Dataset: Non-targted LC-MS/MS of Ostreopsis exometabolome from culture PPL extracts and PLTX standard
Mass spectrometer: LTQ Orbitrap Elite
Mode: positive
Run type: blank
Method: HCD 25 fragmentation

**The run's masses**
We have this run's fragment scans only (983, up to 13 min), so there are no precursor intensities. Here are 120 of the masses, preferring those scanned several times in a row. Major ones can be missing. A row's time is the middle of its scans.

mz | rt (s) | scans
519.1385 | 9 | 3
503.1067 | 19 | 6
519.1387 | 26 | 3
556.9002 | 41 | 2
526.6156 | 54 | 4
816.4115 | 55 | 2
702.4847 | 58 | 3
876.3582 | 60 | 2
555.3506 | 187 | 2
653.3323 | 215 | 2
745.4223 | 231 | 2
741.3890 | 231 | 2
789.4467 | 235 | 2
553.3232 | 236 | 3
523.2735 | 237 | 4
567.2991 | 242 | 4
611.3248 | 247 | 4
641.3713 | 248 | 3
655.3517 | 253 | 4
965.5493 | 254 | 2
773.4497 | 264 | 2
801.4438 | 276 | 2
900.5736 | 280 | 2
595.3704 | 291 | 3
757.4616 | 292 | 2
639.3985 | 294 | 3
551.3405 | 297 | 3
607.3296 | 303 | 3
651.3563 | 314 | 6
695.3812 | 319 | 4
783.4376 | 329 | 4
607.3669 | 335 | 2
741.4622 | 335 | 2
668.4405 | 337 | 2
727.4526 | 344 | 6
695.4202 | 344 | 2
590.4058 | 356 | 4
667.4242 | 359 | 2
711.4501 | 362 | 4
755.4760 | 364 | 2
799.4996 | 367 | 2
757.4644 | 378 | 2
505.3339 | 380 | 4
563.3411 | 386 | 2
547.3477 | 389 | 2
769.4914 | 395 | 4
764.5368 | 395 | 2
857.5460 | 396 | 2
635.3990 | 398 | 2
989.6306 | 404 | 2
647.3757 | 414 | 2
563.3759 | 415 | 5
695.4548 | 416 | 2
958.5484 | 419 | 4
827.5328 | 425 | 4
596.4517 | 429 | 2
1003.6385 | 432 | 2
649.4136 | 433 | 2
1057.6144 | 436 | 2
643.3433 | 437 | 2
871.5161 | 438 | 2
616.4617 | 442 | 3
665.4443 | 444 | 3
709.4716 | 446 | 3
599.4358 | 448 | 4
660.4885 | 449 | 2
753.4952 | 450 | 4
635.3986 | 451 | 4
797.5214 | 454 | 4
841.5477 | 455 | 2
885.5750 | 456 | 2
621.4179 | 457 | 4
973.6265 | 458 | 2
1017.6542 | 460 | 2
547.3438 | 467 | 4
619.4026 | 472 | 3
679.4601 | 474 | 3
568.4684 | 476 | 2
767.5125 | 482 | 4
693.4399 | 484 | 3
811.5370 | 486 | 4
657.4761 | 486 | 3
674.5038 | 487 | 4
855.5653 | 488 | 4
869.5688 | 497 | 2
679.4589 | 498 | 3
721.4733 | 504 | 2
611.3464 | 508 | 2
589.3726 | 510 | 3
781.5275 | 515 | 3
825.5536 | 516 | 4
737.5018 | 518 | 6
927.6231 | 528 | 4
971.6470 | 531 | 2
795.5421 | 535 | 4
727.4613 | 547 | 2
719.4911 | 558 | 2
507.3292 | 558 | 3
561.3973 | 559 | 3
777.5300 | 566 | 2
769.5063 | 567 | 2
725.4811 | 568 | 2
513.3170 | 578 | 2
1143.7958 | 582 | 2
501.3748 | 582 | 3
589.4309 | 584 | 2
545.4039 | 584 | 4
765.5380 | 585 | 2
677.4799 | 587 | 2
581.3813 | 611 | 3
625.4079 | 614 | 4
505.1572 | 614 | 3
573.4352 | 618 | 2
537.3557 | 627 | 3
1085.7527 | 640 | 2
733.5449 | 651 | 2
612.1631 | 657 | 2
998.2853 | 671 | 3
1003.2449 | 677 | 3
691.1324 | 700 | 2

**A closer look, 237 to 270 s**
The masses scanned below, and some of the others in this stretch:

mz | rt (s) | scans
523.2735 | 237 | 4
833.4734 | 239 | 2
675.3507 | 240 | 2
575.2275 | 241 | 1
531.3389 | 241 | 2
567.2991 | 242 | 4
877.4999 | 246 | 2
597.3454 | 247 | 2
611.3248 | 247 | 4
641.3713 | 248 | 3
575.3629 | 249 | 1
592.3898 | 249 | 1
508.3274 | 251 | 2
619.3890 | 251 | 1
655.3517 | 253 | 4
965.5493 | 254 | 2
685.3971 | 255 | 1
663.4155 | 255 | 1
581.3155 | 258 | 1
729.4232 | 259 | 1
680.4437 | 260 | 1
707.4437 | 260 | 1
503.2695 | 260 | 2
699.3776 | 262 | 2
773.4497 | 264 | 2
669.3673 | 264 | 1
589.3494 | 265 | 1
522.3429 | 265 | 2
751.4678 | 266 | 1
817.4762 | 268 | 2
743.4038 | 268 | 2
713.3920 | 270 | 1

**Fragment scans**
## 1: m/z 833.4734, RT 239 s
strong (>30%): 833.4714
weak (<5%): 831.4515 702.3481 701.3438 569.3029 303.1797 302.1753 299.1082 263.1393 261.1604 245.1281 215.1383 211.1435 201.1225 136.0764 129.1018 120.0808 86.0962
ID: By mass alone: 120.0808 C8H10N+, 86.0962 C5H12N+. Often a marker: 120.0808 (phenylalanine immonium), 86.0962 (leucine or isoleucine immonium); isomers are possible.

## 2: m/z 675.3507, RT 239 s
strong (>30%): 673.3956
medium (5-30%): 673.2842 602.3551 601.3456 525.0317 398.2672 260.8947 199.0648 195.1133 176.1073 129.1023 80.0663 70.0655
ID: By mass alone: 129.1023 C6H13N2O+, 70.0655 C4H8N+.

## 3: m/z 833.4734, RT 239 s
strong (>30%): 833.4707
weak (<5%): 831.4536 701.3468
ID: Best ion formula, uncertain: C36H74NaO19+. This ion alone may not settle the call.

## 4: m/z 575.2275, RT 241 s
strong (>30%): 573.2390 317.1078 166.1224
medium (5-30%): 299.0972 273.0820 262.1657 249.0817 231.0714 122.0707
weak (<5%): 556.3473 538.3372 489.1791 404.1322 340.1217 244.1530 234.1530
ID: By mass alone: 166.1224 C10H16NO+, 122.0707 C6H8N3+.

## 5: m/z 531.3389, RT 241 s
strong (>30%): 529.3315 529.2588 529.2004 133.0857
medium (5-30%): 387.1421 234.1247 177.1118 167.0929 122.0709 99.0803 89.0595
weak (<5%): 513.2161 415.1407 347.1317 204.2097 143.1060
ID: Ion formula C24H51O12+; adduct and structure open. A better scan would help confirm this.

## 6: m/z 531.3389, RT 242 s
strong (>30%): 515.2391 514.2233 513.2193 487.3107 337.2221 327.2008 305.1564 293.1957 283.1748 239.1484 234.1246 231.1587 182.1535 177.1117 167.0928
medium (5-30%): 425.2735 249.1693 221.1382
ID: Ion C24H51O12+, likely [M+H]+ of C24H50O12; structure open. Class: Organooxygen compounds. A better scan would help confirm this.
Structure candidates for C24H50O12 [M+H]+, most likely first:
- 0.09 CCC(COCCOCCOCCO)(COCCOCCOCCO)COCCOCCOCCO
- 0.04 OCCOCCOCCOCCOCCOCCCCC(O)COCCOCCOCCOCCO (in silico)
- 0.87 not listed

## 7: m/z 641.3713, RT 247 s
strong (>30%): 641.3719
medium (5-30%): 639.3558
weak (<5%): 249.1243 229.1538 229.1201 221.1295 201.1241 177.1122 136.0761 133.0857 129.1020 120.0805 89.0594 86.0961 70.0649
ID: By mass alone: 133.0857 C6H13O3+, 120.0805 C8H10N+, 89.0594 C4H9O2+, 86.0961 C5H12N+, 70.0649 C4H8N+. Often a marker: 86.0961 (leucine or isoleucine immonium); isomers are possible.

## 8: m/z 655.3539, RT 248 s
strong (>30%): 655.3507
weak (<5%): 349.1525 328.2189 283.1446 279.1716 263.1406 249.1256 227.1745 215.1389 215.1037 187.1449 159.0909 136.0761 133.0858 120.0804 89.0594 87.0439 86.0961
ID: By mass alone: 136.0761 C8H10NO+, 133.0858 C6H13O3+, 120.0804 C8H10N+, 89.0594 C4H9O2+, 86.0961 C5H12N+. Often a marker: 136.0761 (tyrosine immonium), 133.0858 (polyethylene glycol unit), 120.0804 (phenylalanine immonium); isomers are possible.

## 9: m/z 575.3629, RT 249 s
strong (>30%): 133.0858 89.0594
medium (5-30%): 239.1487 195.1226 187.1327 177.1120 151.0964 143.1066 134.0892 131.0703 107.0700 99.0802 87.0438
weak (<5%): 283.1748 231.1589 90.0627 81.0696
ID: Assigned ions: 177.1120 C8H17O4+, 143.1066 C8H15O2+, 133.0858 C6H13O3+, 99.0802 C6H11O+, 89.0594 C4H9O2+, 87.0438 C4H7O2+. Best ion formula, uncertain: C26H55O13+.

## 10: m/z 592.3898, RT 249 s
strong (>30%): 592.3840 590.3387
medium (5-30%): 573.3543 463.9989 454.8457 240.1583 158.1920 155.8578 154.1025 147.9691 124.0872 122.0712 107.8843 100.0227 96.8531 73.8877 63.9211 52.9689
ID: Best ion formula, uncertain: C26H58NO13+. A better scan would help confirm this.

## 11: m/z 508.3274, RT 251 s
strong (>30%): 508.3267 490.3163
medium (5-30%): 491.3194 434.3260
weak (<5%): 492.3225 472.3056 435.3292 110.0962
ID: Neutral losses: H2O to 490.3163, C2H2O3 to 434.3260. Peaks explained: 490.3163 C28H44NO6+, 434.3260 C26H44NO4+. Ion C28H46NO7+, likely [M+H]+ of C28H45NO7; structure open.

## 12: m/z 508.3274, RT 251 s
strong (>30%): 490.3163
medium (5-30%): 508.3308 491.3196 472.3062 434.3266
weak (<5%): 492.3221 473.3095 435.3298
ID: Neutral losses: H2O to 490.3163, 2 H2O to 472.3062, C2H2O3 to 434.3266. Assigned ions: 490.3163 C28H44NO6+, 472.3062 C28H42NO5+, 434.3266 C26H44NO4+. Ion C28H46NO7+, likely [M+H]+ of C28H45NO7; structure open.

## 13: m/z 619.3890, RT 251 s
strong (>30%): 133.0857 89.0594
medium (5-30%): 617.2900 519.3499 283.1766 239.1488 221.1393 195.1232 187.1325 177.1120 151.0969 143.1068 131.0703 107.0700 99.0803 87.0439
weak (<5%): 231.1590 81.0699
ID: Fragments: 519.3499 C27H51O9+, 177.1120 C8H17O4+, 133.0857 C6H13O3+, 99.0803 C6H11O+, 89.0594 C4H9O2+, 87.0439 C4H7O2+. Best ion formula, uncertain: C28H59O14+.

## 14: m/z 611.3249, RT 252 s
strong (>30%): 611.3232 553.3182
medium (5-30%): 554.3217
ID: Ion C26H52NaO14+, likely [M+Na]+ of C26H52O14; structure open. This ion alone may not settle the call.

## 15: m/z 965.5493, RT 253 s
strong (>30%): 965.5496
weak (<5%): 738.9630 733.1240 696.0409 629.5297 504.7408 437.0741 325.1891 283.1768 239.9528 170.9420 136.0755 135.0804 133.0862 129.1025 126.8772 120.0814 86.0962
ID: By mass alone: 136.0755 C8H10NO+, 135.0804 C9H11O+, 129.1025 C6H13N2O+, 120.0814 C8H10N+, 86.0962 C5H12N+. Often a marker: 136.0755 (tyrosine immonium), 120.0814 (phenylalanine immonium), 86.0962 (leucine or isoleucine immonium); isomers are possible.

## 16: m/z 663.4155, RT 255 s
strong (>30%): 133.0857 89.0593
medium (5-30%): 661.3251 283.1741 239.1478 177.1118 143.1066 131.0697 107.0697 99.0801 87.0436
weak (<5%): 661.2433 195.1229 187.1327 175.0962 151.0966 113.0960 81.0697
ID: Fragments: 239.1478 C10H23O6+, 177.1118 C8H17O4+, 133.0857 C6H13O3+, 99.0801 C6H11O+, 89.0593 C4H9O2+, 87.0436 C4H7O2+. Ion C30H63O15+, likely [M+H]+ of C30H62O15; structure open.

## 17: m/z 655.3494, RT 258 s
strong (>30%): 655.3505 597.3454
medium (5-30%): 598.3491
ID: Best ion formula, uncertain: C28H56NaO15+. This ion alone may not settle the call.

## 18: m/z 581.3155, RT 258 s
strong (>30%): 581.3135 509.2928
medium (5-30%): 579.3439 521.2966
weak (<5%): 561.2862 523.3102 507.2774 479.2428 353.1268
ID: Tentative formulas, best first: C32H45N4O4S+ 0.15.

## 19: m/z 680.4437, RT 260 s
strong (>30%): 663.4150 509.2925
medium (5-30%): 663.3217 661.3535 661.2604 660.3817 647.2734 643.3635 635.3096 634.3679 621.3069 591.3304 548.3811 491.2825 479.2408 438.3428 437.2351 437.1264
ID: Comes out with scan 16, and the two masses fit one molecule, C30H62O15, as [M+H]+ there and [M+NH4]+ here. The ion is then C30H66NO15+.

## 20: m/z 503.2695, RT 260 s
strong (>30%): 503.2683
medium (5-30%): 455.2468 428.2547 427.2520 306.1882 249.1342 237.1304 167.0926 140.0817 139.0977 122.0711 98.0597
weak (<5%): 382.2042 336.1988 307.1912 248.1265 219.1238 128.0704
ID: By mass alone: 128.0704 C6H10NO2+, 122.0711 C6H8N3+. Tentative formulas, best first: C26H39N4O4S+ 0.13.

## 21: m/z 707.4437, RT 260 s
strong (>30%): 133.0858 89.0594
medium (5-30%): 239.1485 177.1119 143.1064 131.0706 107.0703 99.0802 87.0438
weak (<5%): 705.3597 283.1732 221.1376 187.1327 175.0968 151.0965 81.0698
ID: Assigned ions: 177.1119 C8H17O4+, 133.0858 C6H13O3+, 131.0706 C6H11O3+, 99.0802 C6H11O+, 89.0594 C4H9O2+, 87.0438 C4H7O2+. Best ion formula, uncertain: C32H67O16+.
Structure candidates for C32H66O16 [M+H]+, most likely first:
- 0.15 CCC(CO)(COCCOCCOCCOCCOCCOCCO)COCCOCCOCCOCCOCCOCCOCCO (in silico)
- 0.85 not listed

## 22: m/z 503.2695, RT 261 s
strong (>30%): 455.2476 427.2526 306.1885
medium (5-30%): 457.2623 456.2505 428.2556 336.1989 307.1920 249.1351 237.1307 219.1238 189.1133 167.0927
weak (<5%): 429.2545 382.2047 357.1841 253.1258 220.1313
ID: Tentative formulas, best first: C26H39N4O4S+ 0.17.

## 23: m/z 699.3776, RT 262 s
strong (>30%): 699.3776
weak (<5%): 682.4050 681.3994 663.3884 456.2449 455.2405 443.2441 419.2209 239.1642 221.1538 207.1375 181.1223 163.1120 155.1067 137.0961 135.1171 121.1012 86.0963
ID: By mass alone: 163.1120 C11H15O+, 155.1067 C9H15O2+, 137.0961 C9H13O+, 135.1171 C10H15+, 121.1012 C9H13+.

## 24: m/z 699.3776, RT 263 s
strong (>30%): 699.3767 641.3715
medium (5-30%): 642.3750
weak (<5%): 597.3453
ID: Unassigned.

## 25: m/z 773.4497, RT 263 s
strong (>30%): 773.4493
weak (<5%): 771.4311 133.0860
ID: Ion formula C34H70NaO17+; adduct and structure open. This ion alone may not settle the call.

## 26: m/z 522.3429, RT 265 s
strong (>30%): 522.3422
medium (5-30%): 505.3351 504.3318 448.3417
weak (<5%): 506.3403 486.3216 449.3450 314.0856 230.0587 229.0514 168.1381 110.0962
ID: Neutral losses: H2O to 504.3318, C2H2O3 to 448.3417. Fragments: 504.3318 C29H46NO6+, 486.3216 C29H44NO5+, 448.3417 C27H46NO4+, 110.0962 C7H12N+. Best ion formula, uncertain: C29H48NO7+.

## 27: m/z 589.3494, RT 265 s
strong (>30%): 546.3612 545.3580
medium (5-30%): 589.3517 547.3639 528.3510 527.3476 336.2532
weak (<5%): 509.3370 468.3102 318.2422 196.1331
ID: Neutral losses: CO2 to 545.3580. Assigned product ions: 545.3580 C31H49N2O6+, 527.3476 C31H47N2O5+, 336.2532 C20H34NO3+. Best ion formula, uncertain: C32H49N2O8+.

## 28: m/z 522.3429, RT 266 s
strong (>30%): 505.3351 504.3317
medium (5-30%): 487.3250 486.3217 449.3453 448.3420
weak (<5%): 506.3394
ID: Neutral losses: H2O to 504.3317, 2 H2O to 486.3217, C2H2O3 to 448.3420. Assigned ions: 504.3317 C29H46NO6+, 486.3217 C29H44NO5+, 448.3420 C27H46NO4+. Best ion formula, uncertain: C29H48NO7+.

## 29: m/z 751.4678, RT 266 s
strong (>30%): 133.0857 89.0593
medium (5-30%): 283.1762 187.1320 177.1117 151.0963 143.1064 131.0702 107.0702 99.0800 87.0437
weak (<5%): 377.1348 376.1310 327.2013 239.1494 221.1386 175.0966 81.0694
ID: By mass alone: 143.1064 C8H15O2+, 133.0857 C6H13O3+, 131.0702 C6H11O3+, 89.0593 C4H9O2+, 87.0437 C4H7O2+. Often a marker: 133.0857 (polyethylene glycol unit), 89.0593 (polyethylene glycol unit); isomers are possible.

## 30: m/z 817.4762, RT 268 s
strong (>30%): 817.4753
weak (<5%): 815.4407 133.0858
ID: Ion C36H74NaO18+, likely [M+Na]+ of C36H74O18; structure open. This ion alone may not settle the call.

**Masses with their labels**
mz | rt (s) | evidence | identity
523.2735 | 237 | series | likely a PEG-type polymer or detergent, in a series with steps of C2H4O
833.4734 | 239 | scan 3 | tentatively C36H74NaO19+
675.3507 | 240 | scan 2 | unknown
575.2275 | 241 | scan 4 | unknown
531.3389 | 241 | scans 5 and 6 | probably C24H50O12 [M+H]+
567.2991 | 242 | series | likely a PEG-type polymer or detergent, in a series with steps of C2H4O
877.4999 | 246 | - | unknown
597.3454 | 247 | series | likely a PEG-type polymer or detergent, in a series with steps of C2H4O
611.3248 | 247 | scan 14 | probably C26H52O14 [M+Na]+, in a PEG-type series, so probably a contaminant
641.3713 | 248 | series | likely a PEG-type polymer or detergent, in a series with steps of C2H4O
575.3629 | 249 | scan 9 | tentatively C26H55O13+, in a PEG-type series, so probably a contaminant
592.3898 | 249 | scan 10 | tentatively C26H58NO13+
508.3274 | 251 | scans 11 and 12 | probably C28H45NO7 [M+H]+
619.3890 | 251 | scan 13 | tentatively C28H59O14+, in a PEG-type series, so probably a contaminant
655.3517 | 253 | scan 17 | tentatively C28H56NaO15+, in a PEG-type series, so probably a contaminant
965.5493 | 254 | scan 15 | unknown
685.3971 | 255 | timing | probably [M+Na]+ of the molecule that gives 663.4155 (C30H62O15), in a PEG-type series, so probably a contaminant
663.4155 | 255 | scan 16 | probably C30H62O15 [M+H]+, in a PEG-type series, so probably a contaminant
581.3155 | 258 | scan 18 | unknown
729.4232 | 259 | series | likely a PEG-type polymer or detergent, in a series with steps of C2H4O
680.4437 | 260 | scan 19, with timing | probably [M+NH4]+ of the molecule that gives 663.4155 (C30H62O15), in a PEG-type series, so probably a contaminant
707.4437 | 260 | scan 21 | tentatively C32H67O16+, in a PEG-type series, so probably a contaminant
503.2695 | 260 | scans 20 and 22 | unknown
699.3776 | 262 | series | likely a PEG-type polymer or detergent, in a series with steps of C2H4O
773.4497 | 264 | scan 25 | probably C34H70NaO17+, in a PEG-type series, so probably a contaminant
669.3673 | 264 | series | likely a PEG-type polymer or detergent, in a series with steps of C2H4O
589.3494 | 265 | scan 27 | tentatively C32H49N2O8+
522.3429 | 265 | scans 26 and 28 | tentatively C29H48NO7+
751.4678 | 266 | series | likely a PEG-type polymer or detergent, in a series with steps of C2H4O
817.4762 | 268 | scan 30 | probably C36H74O18 [M+Na]+, in a PEG-type series, so probably a contaminant
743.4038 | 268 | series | likely a PEG-type polymer or detergent, in a series with steps of C2H4O
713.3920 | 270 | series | likely a PEG-type polymer or detergent, in a series with steps of C2H4O

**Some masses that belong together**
- At 255 s, 3 masses probably come from one molecule, C30H62O15, in a PEG-type series, so probably a contaminant: 663.4155 [M+H]+, 685.3971 [M+Na]+ and 680.4437 [M+NH4]+.